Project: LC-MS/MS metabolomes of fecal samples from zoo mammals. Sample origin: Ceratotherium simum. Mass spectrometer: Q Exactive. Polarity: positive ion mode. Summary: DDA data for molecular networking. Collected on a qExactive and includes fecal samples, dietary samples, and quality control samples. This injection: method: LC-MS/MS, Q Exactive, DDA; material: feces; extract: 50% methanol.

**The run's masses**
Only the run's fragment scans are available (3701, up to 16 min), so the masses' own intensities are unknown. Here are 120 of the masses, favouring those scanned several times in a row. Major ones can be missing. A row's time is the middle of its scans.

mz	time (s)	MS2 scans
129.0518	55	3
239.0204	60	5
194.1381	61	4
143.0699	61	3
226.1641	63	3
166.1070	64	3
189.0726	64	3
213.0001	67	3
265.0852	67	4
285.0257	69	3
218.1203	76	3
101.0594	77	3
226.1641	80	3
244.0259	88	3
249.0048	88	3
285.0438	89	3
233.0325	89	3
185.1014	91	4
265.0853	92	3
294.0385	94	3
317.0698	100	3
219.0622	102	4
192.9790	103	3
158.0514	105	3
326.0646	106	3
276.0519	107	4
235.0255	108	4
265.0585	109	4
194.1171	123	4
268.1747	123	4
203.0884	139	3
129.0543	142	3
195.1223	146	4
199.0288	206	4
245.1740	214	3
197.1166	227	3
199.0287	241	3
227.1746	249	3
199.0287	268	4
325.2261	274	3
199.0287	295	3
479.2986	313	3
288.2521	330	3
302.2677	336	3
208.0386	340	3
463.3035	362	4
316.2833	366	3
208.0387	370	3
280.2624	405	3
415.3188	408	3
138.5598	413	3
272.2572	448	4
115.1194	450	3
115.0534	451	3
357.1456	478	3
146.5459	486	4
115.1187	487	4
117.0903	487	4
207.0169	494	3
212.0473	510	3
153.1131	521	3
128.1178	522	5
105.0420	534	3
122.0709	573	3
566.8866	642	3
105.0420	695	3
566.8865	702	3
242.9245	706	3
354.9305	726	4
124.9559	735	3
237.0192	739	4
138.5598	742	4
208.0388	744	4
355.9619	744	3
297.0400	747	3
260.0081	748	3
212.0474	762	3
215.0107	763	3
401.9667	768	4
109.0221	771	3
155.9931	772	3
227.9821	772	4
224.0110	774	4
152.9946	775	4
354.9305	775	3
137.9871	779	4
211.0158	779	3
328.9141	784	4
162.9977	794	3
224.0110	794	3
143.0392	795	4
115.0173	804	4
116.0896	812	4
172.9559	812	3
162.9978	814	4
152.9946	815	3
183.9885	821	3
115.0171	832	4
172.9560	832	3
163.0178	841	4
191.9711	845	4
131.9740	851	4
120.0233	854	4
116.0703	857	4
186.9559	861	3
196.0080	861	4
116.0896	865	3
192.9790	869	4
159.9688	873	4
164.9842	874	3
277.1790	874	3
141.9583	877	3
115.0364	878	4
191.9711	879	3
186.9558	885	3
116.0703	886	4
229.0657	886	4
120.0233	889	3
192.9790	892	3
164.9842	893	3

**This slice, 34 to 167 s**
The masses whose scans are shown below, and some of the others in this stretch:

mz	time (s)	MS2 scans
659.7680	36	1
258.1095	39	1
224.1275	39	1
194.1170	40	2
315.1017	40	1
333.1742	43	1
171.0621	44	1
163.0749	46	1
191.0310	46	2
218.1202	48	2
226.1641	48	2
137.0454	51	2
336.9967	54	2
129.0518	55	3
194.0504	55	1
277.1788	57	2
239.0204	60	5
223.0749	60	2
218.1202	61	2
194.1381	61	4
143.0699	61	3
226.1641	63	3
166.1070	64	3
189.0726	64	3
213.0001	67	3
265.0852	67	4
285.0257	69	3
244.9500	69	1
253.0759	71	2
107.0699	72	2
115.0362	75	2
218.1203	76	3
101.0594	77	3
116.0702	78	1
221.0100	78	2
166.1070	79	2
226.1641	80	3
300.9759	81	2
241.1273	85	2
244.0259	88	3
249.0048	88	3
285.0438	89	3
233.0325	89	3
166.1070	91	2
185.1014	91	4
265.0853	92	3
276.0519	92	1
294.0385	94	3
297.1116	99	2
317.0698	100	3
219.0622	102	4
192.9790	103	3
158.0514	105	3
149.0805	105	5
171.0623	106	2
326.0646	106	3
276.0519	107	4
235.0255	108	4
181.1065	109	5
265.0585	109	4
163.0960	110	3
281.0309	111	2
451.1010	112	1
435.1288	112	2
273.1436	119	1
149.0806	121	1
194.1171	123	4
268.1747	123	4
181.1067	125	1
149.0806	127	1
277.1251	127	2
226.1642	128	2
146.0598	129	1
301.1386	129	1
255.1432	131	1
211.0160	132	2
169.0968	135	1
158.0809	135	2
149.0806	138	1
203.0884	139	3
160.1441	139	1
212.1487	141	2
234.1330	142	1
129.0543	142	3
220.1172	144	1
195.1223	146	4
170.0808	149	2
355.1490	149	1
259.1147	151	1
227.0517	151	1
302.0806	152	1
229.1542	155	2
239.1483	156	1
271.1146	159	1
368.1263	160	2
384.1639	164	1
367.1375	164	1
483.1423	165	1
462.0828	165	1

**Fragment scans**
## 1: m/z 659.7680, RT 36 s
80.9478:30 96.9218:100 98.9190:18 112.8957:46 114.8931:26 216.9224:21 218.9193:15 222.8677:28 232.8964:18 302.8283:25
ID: Likely inorganic or metal-containing ion. Confidence 0.65.

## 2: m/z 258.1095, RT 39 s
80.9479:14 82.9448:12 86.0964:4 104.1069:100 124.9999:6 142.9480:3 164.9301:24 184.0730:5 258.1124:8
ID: Ion formula C8H21NO6P+; adduct and structure open. Confidence 1.00.
Peak assignments:
- m/z 104.1069 C5H14NO+
- m/z 124.9999 C2H6O4P+
- m/z 184.0730 C5H15NO4P+ loss of C3H6O2
- m/z 258.1124 C8H21NO6P+ precursor

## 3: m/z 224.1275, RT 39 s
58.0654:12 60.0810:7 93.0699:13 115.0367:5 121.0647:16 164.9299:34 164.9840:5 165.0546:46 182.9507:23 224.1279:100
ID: Ion formula C12H18NO3+; adduct and structure open. Confidence 0.94.
Peak assignments:
- m/z 58.0654 C3H8N+
- m/z 60.0810 C3H10N+
- m/z 93.0699 C7H9+
- m/z 121.0647 C8H9O+
- m/z 165.0546 C9H9O3+ loss of C3H9N
- m/z 224.1279 C12H18NO3+ precursor

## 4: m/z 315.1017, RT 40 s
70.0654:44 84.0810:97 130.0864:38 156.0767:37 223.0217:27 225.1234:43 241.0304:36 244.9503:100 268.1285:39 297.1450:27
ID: Fragments with one fitting formula: 130.0864 C6H12NO2+, 84.0810 C5H10N+, 70.0654 C4H8N+. Commonly read as 84.0810 (lysine or pipecolate immonium), 70.0654 (proline immonium), though other structures fit. No formula scored well. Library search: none.

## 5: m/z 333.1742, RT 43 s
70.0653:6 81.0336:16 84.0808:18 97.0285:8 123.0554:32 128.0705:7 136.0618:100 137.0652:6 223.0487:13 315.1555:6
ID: Fragments with one fitting formula: 136.0618 C5H6N5+, 128.0705 C6H10NO2+, 123.0554 C6H7N2O+, 97.0285 C5H5O2+, 84.0808 C5H10N+, 81.0336 C5H5O+, 70.0653 C4H8N+. Commonly read as 136.0618 (protonated adenine), 84.0808 (lysine or pipecolate immonium), though other structures fit. No formula scored well. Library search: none.

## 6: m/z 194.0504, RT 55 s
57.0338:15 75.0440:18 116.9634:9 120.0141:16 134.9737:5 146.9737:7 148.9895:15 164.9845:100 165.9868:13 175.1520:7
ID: Fragments with one fitting formula: 57.0338 C3H5O+. No formula scored well. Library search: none.

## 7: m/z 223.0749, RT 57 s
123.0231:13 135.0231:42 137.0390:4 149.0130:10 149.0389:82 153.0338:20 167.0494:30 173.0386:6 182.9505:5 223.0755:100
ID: Precursor ion composition C15H11O2+; no structure assigned.
Peak assignments:
- m/z 167.0494 C12H7O+ loss of C3H4O
- m/z 223.0755 C15H11O2+ precursor

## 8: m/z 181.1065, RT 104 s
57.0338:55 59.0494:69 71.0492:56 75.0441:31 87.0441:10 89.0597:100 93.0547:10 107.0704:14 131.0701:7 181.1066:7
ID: C7H17O5+; most likely C7H16O5 as [M+H]+. No structure assigned. Confidence 1.00.
Candidates for C7H16O5 [M+H]+, with the chance of each:
- 0.16 3-(2-hydroxy-3-methoxypropoxy)propane-1,2-diol, COCC(O)COCC(O)CO
- 0.12 3-[(2S)-3-hydroxy-2-methoxypropoxy]propane-1,2-diol, COC(CO)COCC(O)CO
- 0.05 COCC(CO)OC(CO)CO (in silico)
- 0.04 2-(2-hydroxy-3-methoxypropoxy)propane-1,3-diol, COCC(O)COC(CO)CO
- 0.63 none of these
Peak assignments:
- m/z 57.0338 C3H5O+
- m/z 59.0494 C3H7O+
- m/z 71.0492 C4H7O+
- m/z 75.0441 C3H7O2+
- m/z 87.0441 C4H7O2+
- m/z 89.0597 C4H9O2+ loss of C3H8O3
- m/z 93.0547 C3H9O3+ loss of C4H8O2
- m/z 107.0704 C4H11O3+ loss of C3H6O2
- m/z 131.0701 C6H11O3+
- m/z 181.1066 C7H17O5+ precursor

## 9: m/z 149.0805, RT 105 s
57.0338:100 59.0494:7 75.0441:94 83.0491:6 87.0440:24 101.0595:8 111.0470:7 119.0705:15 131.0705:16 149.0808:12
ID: Ion formula C6H13O4+; adduct and structure open. Confidence 1.00.
Peak assignments:
- m/z 57.0338 C3H5O+ loss of C3H8O3
- m/z 59.0494 C3H7O+ loss of C3H6O3
- m/z 75.0441 C3H7O2+ loss of C3H6O2
- m/z 83.0491 C5H7O+
- m/z 87.0440 C4H7O2+ loss of C2H6O2
- m/z 101.0595 C5H9O2+ loss of CH4O2
- m/z 119.0705 C5H11O3+ loss of CH2O
- m/z 131.0705 C6H11O3+ loss of H2O
- m/z 149.0808 C6H13O4+ precursor

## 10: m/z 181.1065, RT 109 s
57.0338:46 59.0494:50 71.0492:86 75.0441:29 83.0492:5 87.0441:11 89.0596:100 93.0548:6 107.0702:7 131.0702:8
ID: C7H17O5+; most likely C7H16O5 as [M+H]+. No structure assigned. Confidence 0.99.
Candidates for C7H16O5 [M+H]+, with the chance of each:
- 0.16 3-(2-hydroxy-3-methoxypropoxy)propane-1,2-diol, COCC(O)COCC(O)CO
- 0.12 3-[(2S)-3-hydroxy-2-methoxypropoxy]propane-1,2-diol, COC(CO)COCC(O)CO
- 0.05 COCC(CO)OC(CO)CO (in silico)
- 0.04 2-(2-hydroxy-3-methoxypropoxy)propane-1,3-diol, COCC(O)COC(CO)CO
- 0.63 none of these
Peak assignments:
- m/z 57.0338 C3H5O+
- m/z 59.0494 C3H7O+
- m/z 71.0492 C4H7O+
- m/z 75.0441 C3H7O2+
- m/z 83.0492 C5H7O+
- m/z 87.0441 C4H7O2+
- m/z 89.0596 C4H9O2+ loss of C3H8O3
- m/z 93.0548 C3H9O3+ loss of C4H8O2
- m/z 107.0702 C4H11O3+ loss of C3H6O2
- m/z 131.0702 C6H11O3+

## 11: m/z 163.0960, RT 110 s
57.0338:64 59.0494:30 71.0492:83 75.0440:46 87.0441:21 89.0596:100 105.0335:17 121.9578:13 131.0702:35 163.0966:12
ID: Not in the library, but it fragments like Ethylene glycol diglycidyl ether (C(COCC1CO1)OCC1CO1) offset by -12.0000 = -C. (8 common, 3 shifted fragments) So [M+H]+ of C7H14O4. The formula is firmer than the structure.
Peak assignments:
- m/z 57.0338 C3H5O+
- m/z 59.0494 C3H7O+
- m/z 71.0492 C4H7O+ loss of C3H8O3
- m/z 75.0440 C3H7O2+ loss of C4H8O2
- m/z 87.0441 C4H7O2+ loss of C3H8O2
- m/z 89.0596 C4H9O2+ loss of C3H6O2
- m/z 131.0702 C6H11O3+ loss of CH4O
- m/z 163.0966 C7H15O4+ precursor

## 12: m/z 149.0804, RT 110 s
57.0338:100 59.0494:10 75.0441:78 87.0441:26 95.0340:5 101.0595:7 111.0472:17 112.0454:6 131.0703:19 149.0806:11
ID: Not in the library, but it fragments like Ethylene glycol diglycidyl ether (C(COCC1CO1)OCC1CO1) offset by -26.0157 = -C2H2. (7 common, 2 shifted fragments) That gives C6H12O4 ([M+H]+). The formula is firmer than the structure.
Peak assignments:
- m/z 57.0338 C3H5O+ loss of C3H8O3
- m/z 59.0494 C3H7O+ loss of C3H6O3
- m/z 75.0441 C3H7O2+ loss of C3H6O2
- m/z 87.0441 C4H7O2+ loss of C2H6O2
- m/z 101.0595 C5H9O2+ loss of CH4O2
- m/z 131.0703 C6H11O3+ loss of H2O
- m/z 149.0806 C6H13O4+ precursor

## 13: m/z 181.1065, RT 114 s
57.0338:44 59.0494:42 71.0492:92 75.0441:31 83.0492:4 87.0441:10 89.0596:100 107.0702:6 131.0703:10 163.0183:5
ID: Ion formula C7H17O5+; adduct and structure open. Confidence 1.00.
Peak assignments:
- m/z 57.0338 C3H5O+
- m/z 59.0494 C3H7O+
- m/z 71.0492 C4H7O+
- m/z 75.0441 C3H7O2+
- m/z 83.0492 C5H7O+
- m/z 87.0441 C4H7O2+
- m/z 89.0596 C4H9O2+ loss of C3H8O3
- m/z 107.0702 C4H11O3+ loss of C3H6O2
- m/z 131.0703 C6H11O3+

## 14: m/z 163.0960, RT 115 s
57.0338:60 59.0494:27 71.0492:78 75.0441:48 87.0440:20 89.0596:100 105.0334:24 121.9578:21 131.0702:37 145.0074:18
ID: C7H15O4+; most likely C7H14O4 as [M+H]+. No structure assigned. Confidence 0.81.
Peak assignments:
- m/z 57.0338 C3H5O+
- m/z 59.0494 C3H7O+
- m/z 71.0492 C4H7O+ loss of C3H8O3
- m/z 75.0441 C3H7O2+ loss of C4H8O2
- m/z 87.0440 C4H7O2+ loss of C3H8O2
- m/z 89.0596 C4H9O2+ loss of C3H6O2
- m/z 131.0702 C6H11O3+ loss of CH4O

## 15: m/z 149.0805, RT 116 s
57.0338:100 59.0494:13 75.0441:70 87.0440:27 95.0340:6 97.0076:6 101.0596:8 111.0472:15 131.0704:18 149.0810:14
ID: Ion formula C6H13O4+; adduct and structure open. Confidence 1.00.
Peak assignments:
- m/z 57.0338 C3H5O+ loss of C3H8O3
- m/z 59.0494 C3H7O+ loss of C3H6O3
- m/z 75.0441 C3H7O2+ loss of C3H6O2
- m/z 87.0440 C4H7O2+ loss of C2H6O2
- m/z 95.0340 C2H7O4+ loss of C4H6
- m/z 101.0596 C5H9O2+ loss of CH4O2
- m/z 131.0704 C6H11O3+ loss of H2O
- m/z 149.0810 C6H13O4+ precursor

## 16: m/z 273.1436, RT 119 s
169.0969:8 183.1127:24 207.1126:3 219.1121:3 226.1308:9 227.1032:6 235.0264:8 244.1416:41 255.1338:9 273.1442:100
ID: C12H21N2O5+; most likely C12H20N2O5 as [M+H]+. No structure assigned. Confidence 0.80.
Peak assignments:
- m/z 169.0969 C8H13N2O2+
- m/z 183.1127 C9H15N2O2+ loss of C3H6O3
- m/z 207.1126 C11H15N2O2+
- m/z 219.1121 C12H15N2O2+ loss of 3 H2O
- m/z 226.1308 C11H18N2O3+•
- m/z 227.1032 C10H15N2O4+ loss of C2H6O
- m/z 255.1338 C12H19N2O4+ loss of H2O
- m/z 273.1442 C12H21N2O5+ precursor

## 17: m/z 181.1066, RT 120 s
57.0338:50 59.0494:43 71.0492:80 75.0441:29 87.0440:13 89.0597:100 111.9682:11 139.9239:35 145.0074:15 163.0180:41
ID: C7H17O5+; most likely C7H16O5 as [M+H]+. No structure assigned. Confidence 0.99.
Candidates for C7H16O5 [M+H]+, with the chance of each:
- 0.16 3-(2-hydroxy-3-methoxypropoxy)propane-1,2-diol, COCC(O)COCC(O)CO
- 0.12 3-[(2S)-3-hydroxy-2-methoxypropoxy]propane-1,2-diol, COC(CO)COCC(O)CO
- 0.05 COCC(CO)OC(CO)CO (in silico)
- 0.04 2-(2-hydroxy-3-methoxypropoxy)propane-1,3-diol, COCC(O)COC(CO)CO
- 0.63 none of these
Peak assignments:
- m/z 57.0338 C3H5O+
- m/z 59.0494 C3H7O+
- m/z 71.0492 C4H7O+
- m/z 75.0441 C3H7O2+
- m/z 87.0440 C4H7O2+
- m/z 89.0597 C4H9O2+ loss of C3H8O3

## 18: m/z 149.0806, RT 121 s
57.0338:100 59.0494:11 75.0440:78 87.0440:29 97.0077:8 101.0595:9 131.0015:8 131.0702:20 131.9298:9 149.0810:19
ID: Ion formula C6H13O4+; adduct and structure open. Confidence 1.00.
Peak assignments:
- m/z 57.0338 C3H5O+ loss of C3H8O3
- m/z 59.0494 C3H7O+ loss of C3H6O3
- m/z 75.0440 C3H7O2+ loss of C3H6O2
- m/z 87.0440 C4H7O2+ loss of C2H6O2
- m/z 101.0595 C5H9O2+ loss of CH4O2
- m/z 131.0702 C6H11O3+ loss of H2O
- m/z 149.0810 C6H13O4+ precursor

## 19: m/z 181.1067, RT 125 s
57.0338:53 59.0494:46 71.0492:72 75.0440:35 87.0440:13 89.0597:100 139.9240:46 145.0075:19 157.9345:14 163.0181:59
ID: C7H17O5+; most likely C7H16O5 as [M+H]+. No structure assigned. Confidence 0.98. Class: Glycerolipids.
Candidates for C7H16O5 [M+H]+, with the chance of each:
- 0.16 3-(2-hydroxy-3-methoxypropoxy)propane-1,2-diol, COCC(O)COCC(O)CO
- 0.12 3-[(2S)-3-hydroxy-2-methoxypropoxy]propane-1,2-diol, COC(CO)COCC(O)CO
- 0.05 COCC(CO)OC(CO)CO (in silico)
- 0.04 2-(2-hydroxy-3-methoxypropoxy)propane-1,3-diol, COCC(O)COC(CO)CO
- 0.63 none of these
Peak assignments:
- m/z 57.0338 C3H5O+
- m/z 59.0494 C3H7O+
- m/z 71.0492 C4H7O+
- m/z 75.0440 C3H7O2+
- m/z 87.0440 C4H7O2+
- m/z 89.0597 C4H9O2+ loss of C3H8O3

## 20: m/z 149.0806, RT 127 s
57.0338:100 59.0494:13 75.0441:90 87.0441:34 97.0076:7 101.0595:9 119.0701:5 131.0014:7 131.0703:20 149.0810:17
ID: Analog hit: Ethylene glycol diglycidyl ether | C(COCC1CO1)OCC1CO1 | [M+H]+ | delta -26.0157 | -C2H2. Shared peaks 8, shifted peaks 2. Likely C6H12O4, observed as [M+H]+. The formula is firmer than the structure.
Peak assignments:
- m/z 57.0338 C3H5O+ loss of C3H8O3
- m/z 59.0494 C3H7O+ loss of C3H6O3
- m/z 75.0441 C3H7O2+ loss of C3H6O2
- m/z 87.0441 C4H7O2+ loss of C2H6O2
- m/z 101.0595 C5H9O2+ loss of CH4O2
- m/z 119.0701 C5H11O3+ loss of CH2O
- m/z 131.0703 C6H11O3+ loss of H2O
- m/z 149.0810 C6H13O4+ precursor

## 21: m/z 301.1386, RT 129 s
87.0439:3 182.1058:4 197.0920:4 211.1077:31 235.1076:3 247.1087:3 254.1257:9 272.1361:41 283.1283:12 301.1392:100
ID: C13H21N2O6+; most likely C13H20N2O6 as [M+H]+. No structure assigned. Confidence 0.76.
Peak assignments:
- m/z 87.0439 C4H7O2+
- m/z 197.0920 C9H13N2O3+
- m/z 211.1077 C10H15N2O3+ loss of C3H6O3
- m/z 235.1076 C12H15N2O3+
- m/z 247.1087 C13H15N2O3+ loss of 3 H2O
- m/z 254.1257 C12H18N2O4+•
- m/z 272.1361 C12H20N2O5+•
- m/z 283.1283 C13H19N2O5+ loss of H2O
- m/z 301.1392 C13H21N2O6+ precursor

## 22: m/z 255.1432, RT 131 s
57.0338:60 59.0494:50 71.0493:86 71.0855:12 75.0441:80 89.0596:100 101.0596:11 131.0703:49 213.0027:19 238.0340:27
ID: C10H23O7+; most likely C10H22O7 as [M+H]+. No structure assigned. Confidence 0.98.
Candidates for C10H22O7 [M+H]+, with the chance of each:
- 0.33 COCC(O)COCC(O)COCC(O)CO
- 0.03 COC(COC(CO)CO)COC(CO)CO
- 0.64 none of these
Peak assignments:
- m/z 57.0338 C3H5O+
- m/z 59.0494 C3H7O+
- m/z 71.0493 C4H7O+
- m/z 71.0855 C5H11+
- m/z 75.0441 C3H7O2+
- m/z 89.0596 C4H9O2+
- m/z 101.0596 C5H9O2+
- m/z 131.0703 C6H11O3+

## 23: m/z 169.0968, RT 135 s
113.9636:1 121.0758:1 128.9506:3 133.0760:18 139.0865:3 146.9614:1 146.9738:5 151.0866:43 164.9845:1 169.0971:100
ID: C8H13N2O2+; most likely C8H12N2O2 as [M+H]+. No structure assigned. Confidence 0.95.
Candidates for C8H12N2O2 [M+H]+, with the chance of each:
- 0.34 2-[5-(2-hydroxyethyl)pyrazin-2-yl]ethanol, OCCc1cnc(CCO)cn1
- 0.25 2-[3-(2-hydroxyethyl)pyrazin-2-yl]ethanol, OCCc1nccnc1CCO
- 0.41 none of these
Peak assignments:
- m/z 133.0760 C8H9N2+ loss of 2 H2O
- m/z 139.0865 C7H11N2O+ loss of CH2O
- m/z 151.0866 C8H11N2O+ loss of H2O
- m/z 169.0971 C8H13N2O2+ precursor

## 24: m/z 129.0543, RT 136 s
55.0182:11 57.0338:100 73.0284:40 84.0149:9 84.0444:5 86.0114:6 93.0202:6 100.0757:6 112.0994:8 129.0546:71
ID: Ion formula C6H9O3+; adduct and structure open. Confidence 0.99.
Peak assignments:
- m/z 55.0182 C3H3O+ loss of C3H6O2
- m/z 57.0338 C3H5O+ loss of C3H4O2
- m/z 73.0284 C3H5O2+ loss of C3H4O
- m/z 129.0546 C6H9O3+ precursor

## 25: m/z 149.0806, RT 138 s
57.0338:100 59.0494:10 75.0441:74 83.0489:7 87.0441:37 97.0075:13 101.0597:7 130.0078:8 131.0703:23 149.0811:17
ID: Ion formula C6H13O4+; adduct and structure open. Confidence 0.99.
Peak assignments:
- m/z 57.0338 C3H5O+ loss of C3H8O3
- m/z 59.0494 C3H7O+ loss of C3H6O3
- m/z 75.0441 C3H7O2+ loss of C3H6O2
- m/z 83.0489 C5H7O+
- m/z 87.0441 C4H7O2+ loss of C2H6O2
- m/z 101.0597 C5H9O2+ loss of CH4O2
- m/z 131.0703 C6H11O3+ loss of H2O
- m/z 149.0811 C6H13O4+ precursor

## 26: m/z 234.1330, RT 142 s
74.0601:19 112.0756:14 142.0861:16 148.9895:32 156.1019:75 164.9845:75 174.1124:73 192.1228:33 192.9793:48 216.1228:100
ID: C10H20NO5+; most likely C10H19NO5 as [M+H]+. No structure assigned. Confidence 0.96.
Peak assignments:
- m/z 74.0601 C3H8NO+
- m/z 112.0756 C6H10NO+
- m/z 142.0861 C7H12NO2+ loss of C3H8O3
- m/z 156.1019 C8H14NO2+ loss of C2H6O3
- m/z 174.1124 C8H16NO3+ loss of C2H4O2
- m/z 192.1228 C8H18NO4+ loss of C2H2O
- m/z 216.1228 C10H18NO4+ loss of H2O

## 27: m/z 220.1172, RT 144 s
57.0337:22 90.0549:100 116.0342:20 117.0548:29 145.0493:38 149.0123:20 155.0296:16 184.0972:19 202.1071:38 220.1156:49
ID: Ion formula C9H18NO5+; adduct and structure open. Confidence 1.00.
Candidates for C9H17NO5 [M+H]+, with the chance of each:
- 0.35 pantothenic acid, CC(C)(CO)C(O)C(=O)NCCC(=O)O
- 0.05 COC(=O)CNC(=O)C(O)C(C)(C)CO
- 0.60 none of these
Peak assignments:
- m/z 57.0337 C3H5O+
- m/z 90.0549 C3H8NO2+
- m/z 116.0342 C4H6NO3+
- m/z 117.0548 C5H9O3+
- m/z 145.0493 C6H9O4+ loss of C3H9NO
- m/z 184.0972 C9H14NO3+ loss of 2 H2O
- m/z 202.1071 C9H16NO4+ loss of H2O
- m/z 220.1156 C9H18NO5+ precursor

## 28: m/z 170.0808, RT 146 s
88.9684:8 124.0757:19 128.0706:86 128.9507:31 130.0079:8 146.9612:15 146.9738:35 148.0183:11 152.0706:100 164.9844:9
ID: Ion formula C8H12NO3+; adduct and structure open. Confidence 1.00.
Peak assignments:
- m/z 124.0757 C7H10NO+ loss of CH2O2
- m/z 128.0706 C6H10NO2+ loss of C2H2O
- m/z 152.0706 C8H10NO2+ loss of H2O

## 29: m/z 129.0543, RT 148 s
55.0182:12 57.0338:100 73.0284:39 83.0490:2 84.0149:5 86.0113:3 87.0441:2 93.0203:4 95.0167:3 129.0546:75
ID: Ion formula C6H9O3+; adduct and structure open. Confidence 0.99.
Peak assignments:
- m/z 55.0182 C3H3O+ loss of C3H6O2
- m/z 57.0338 C3H5O+ loss of C3H4O2
- m/z 73.0284 C3H5O2+ loss of C3H4O
- m/z 129.0546 C6H9O3+ precursor

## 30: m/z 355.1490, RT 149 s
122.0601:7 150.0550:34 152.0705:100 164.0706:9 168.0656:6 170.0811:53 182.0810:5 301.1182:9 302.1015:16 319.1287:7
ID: C16H23N2O7+; most likely C16H22N2O7 as [M+H]+. No structure assigned. Confidence 0.76.
Peak assignments:
- m/z 122.0601 C7H8NO+
- m/z 150.0550 C8H8NO2+
- m/z 152.0705 C8H10NO2+
- m/z 164.0706 C9H10NO2+
- m/z 168.0656 C8H10NO3+
- m/z 170.0811 C8H12NO3+
- m/z 182.0810 C9H12NO3+
- m/z 301.1182 C16H17N2O4+ loss of 3 H2O
- m/z 302.1015 C16H16NO5+ loss of 2 H2O + NH3
- m/z 319.1287 C16H19N2O5+ loss of 2 H2O

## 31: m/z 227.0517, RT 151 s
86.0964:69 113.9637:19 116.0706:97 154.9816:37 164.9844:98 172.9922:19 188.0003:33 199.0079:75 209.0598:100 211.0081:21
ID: No formula scored well. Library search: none.

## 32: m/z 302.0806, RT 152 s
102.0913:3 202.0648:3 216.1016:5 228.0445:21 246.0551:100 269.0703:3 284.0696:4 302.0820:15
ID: Level 4: C19H12NO3+.
Peak assignments:
- m/z 284.0696 C19H10NO2+ loss of H2O
- m/z 302.0820 C19H12NO3+ precursor

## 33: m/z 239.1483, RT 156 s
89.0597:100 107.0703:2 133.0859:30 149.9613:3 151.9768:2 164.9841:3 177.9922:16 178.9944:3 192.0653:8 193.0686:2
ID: Ion formula C10H23O6+; adduct and structure open. Possibly formed in the source. Confidence 1.00.
Peak assignments:
- m/z 89.0597 C4H9O2+
- m/z 133.0859 C6H13O3+

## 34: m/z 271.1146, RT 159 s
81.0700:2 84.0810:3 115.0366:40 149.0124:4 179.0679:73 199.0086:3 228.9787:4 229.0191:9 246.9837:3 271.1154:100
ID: C11H20NaO6+; most likely C11H20O6 as [M+Na]+. No structure assigned. Confidence 0.97.
Peak assignments:
- m/z 115.0366 C3H8NaO3+
- m/z 179.0679 C8H12NaO3+ loss of C3H8O3
- m/z 271.1154 C11H20NaO6+ precursor

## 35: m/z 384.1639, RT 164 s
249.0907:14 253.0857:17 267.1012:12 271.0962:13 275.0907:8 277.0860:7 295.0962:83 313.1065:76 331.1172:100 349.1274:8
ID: C18H26NO8+; most likely C18H22O8 as [M+NH4]+. No structure assigned. Confidence 0.98.
Candidates for C18H22O8 [M+NH4]+, with the chance of each:
- 0.07 3-[2,3,4-tris(2-carboxyethyl)phenyl]propanoic acid, O=C(O)CCc1ccc(CCC(=O)O)c(CCC(=O)O)c1CCC(=O)O
- 0.04 OCc1c(-c2c(CO)c(CO)c(CO)c(CO)c2CO)ccc(O)c1O
- 0.89 none of these
Peak assignments:
- m/z 249.0907 C17H13O2+
- m/z 253.0857 C16H13O3+
- m/z 267.1012 C17H15O3+
- m/z 271.0962 C16H15O4+
- m/z 275.0907 C15H15O5+
- m/z 295.0962 C18H15O4+
- m/z 313.1065 C18H17O5+
- m/z 331.1172 C18H19O6+ loss of 2 H2O + NH3
- m/z 349.1274 C18H21O7+ loss of H2O + NH3

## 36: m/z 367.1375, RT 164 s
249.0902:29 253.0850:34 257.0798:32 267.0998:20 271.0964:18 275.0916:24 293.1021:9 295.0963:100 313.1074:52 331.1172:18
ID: Comes out with scan 35, and the two masses fit one molecule, C18H22O8, as [M+NH4]+ there and [M+H]+ here. The ion is then C18H23O8+.
Candidates for C18H22O8 [M+H]+, with the chance of each:
- 0.06 3-[2,3,4-tris(2-carboxyethyl)phenyl]propanoic acid, O=C(O)CCc1ccc(CCC(=O)O)c(CCC(=O)O)c1CCC(=O)O
- 0.04 OCc1c(-c2c(CO)c(CO)c(CO)c(CO)c2CO)ccc(O)c1O
- 0.90 none of these
Peak assignments:
- m/z 249.0902 C17H13O2+
- m/z 253.0850 C16H13O3+
- m/z 257.0798 C15H13O4+
- m/z 271.0964 C16H15O4+
- m/z 275.0916 C15H15O5+ loss of C3H8O3
- m/z 293.1021 C15H17O6+ loss of C3H6O2
- m/z 295.0963 C18H15O4+
- m/z 313.1074 C18H17O5+ loss of 3 H2O
- m/z 331.1172 C18H19O6+ loss of 2 H2O

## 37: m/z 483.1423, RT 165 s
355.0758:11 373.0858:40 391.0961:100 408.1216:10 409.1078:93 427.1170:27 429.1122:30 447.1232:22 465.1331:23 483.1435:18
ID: Precursor ion composition C29H23O7+; no structure assigned.
Peak assignments:
- m/z 391.0961 C26H15O4+ loss of C3H8O3
- m/z 408.1216 C23H20O7+•
- m/z 409.1078 C26H17O5+ loss of C3H6O2
- m/z 427.1170 C26H19O6+ loss of C3H4O
- m/z 429.1122 C29H17O4+ loss of 3 H2O
- m/z 447.1232 C29H19O5+ loss of 2 H2O
- m/z 465.1331 C29H21O6+ loss of H2O
- m/z 483.1435 C29H23O7+ precursor

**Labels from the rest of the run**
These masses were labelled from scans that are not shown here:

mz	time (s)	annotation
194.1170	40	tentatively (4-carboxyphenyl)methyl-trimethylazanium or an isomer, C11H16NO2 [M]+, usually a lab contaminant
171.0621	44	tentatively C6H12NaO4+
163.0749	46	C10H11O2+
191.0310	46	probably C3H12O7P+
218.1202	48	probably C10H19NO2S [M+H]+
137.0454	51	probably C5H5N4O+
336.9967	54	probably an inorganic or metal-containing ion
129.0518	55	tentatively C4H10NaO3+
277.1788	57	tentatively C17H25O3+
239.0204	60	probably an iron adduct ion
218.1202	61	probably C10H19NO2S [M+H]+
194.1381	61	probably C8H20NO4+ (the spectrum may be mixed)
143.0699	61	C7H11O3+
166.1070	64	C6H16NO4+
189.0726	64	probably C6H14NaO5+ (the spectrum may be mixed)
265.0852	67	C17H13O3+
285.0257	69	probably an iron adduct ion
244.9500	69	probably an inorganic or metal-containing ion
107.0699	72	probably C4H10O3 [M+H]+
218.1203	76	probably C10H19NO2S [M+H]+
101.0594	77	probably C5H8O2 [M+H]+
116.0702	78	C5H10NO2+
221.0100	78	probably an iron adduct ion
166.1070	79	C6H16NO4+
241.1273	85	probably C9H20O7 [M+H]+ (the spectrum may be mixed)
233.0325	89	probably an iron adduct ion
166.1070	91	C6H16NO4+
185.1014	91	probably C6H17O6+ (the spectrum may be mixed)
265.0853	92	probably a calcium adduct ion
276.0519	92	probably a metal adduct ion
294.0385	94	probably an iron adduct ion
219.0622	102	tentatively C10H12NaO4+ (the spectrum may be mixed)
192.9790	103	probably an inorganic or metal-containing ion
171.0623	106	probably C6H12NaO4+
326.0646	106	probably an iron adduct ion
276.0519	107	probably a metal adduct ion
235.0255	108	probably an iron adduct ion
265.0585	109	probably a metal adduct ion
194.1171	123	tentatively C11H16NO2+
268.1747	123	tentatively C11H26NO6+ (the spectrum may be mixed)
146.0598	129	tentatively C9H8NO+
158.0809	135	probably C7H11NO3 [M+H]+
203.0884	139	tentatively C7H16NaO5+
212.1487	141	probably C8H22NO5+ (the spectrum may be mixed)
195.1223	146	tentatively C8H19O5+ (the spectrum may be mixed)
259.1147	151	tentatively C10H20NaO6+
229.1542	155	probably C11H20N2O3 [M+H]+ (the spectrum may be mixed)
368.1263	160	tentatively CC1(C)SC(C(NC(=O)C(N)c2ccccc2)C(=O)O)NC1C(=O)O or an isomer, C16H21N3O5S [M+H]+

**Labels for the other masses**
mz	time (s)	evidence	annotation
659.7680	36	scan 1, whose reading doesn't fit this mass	unknown
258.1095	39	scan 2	C8H21NO6P+
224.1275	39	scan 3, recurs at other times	C12H18NO3+ (perhaps background, or a peak's tail)
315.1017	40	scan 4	unknown
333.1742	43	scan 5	unknown
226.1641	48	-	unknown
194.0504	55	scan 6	unknown
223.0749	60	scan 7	C15H11O2+
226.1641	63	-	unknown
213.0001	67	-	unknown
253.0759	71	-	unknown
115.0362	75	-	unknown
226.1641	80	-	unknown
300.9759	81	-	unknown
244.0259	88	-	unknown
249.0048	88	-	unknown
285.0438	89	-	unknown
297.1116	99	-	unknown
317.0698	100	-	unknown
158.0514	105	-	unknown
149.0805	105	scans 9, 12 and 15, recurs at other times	probably C6H12O4 [M+H]+ (perhaps background, or a peak's tail)
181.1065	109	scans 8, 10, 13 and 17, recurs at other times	probably C7H16O5 [M+H]+ (perhaps background, or a peak's tail)
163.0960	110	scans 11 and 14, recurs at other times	probably C7H14O4 [M+H]+ (perhaps background, or a peak's tail)
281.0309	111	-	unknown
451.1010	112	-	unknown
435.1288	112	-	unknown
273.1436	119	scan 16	probably C12H20N2O5 [M+H]+
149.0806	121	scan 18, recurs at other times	C6H13O4+ (perhaps background, or a peak's tail)
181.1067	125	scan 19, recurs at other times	probably C7H16O5 [M+H]+ (perhaps background, or a peak's tail)
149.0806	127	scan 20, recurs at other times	probably C6H12O4 [M+H]+ (perhaps background, or a peak's tail)
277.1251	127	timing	probably [M+Na]+ of the molecule that gives 255.1432 (C10H22O7)
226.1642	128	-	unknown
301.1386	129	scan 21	probably C13H20N2O6 [M+H]+
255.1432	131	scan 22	probably C10H22O7 [M+H]+
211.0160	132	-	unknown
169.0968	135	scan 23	probably C8H12N2O2 [M+H]+
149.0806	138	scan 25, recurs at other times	C6H13O4+ (perhaps background, or a peak's tail)
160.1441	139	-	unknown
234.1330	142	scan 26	probably C10H19NO5 [M+H]+
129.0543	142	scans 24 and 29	C6H9O3+
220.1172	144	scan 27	C9H18NO5+
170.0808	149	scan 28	C8H12NO3+
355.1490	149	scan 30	probably C16H22N2O7 [M+H]+
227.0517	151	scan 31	unknown
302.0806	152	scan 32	C19H12NO3+
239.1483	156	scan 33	C10H23O6+
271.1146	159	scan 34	probably C11H20O6 [M+Na]+
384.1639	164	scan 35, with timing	probably [M+NH4]+ of the molecule that gives 367.1375 (C18H22O8)
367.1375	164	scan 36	probably C18H22O8 [M+H]+
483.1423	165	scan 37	C29H23O7+
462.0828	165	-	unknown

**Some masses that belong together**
- At 131 s, 2 masses probably come from one molecule, C10H22O7: 255.1432 [M+H]+ and 277.1251 [M+Na]+.
- At 164 s, 2 masses probably come from one molecule, C18H22O8: 367.1375 [M+H]+ and 384.1639 [M+NH4]+.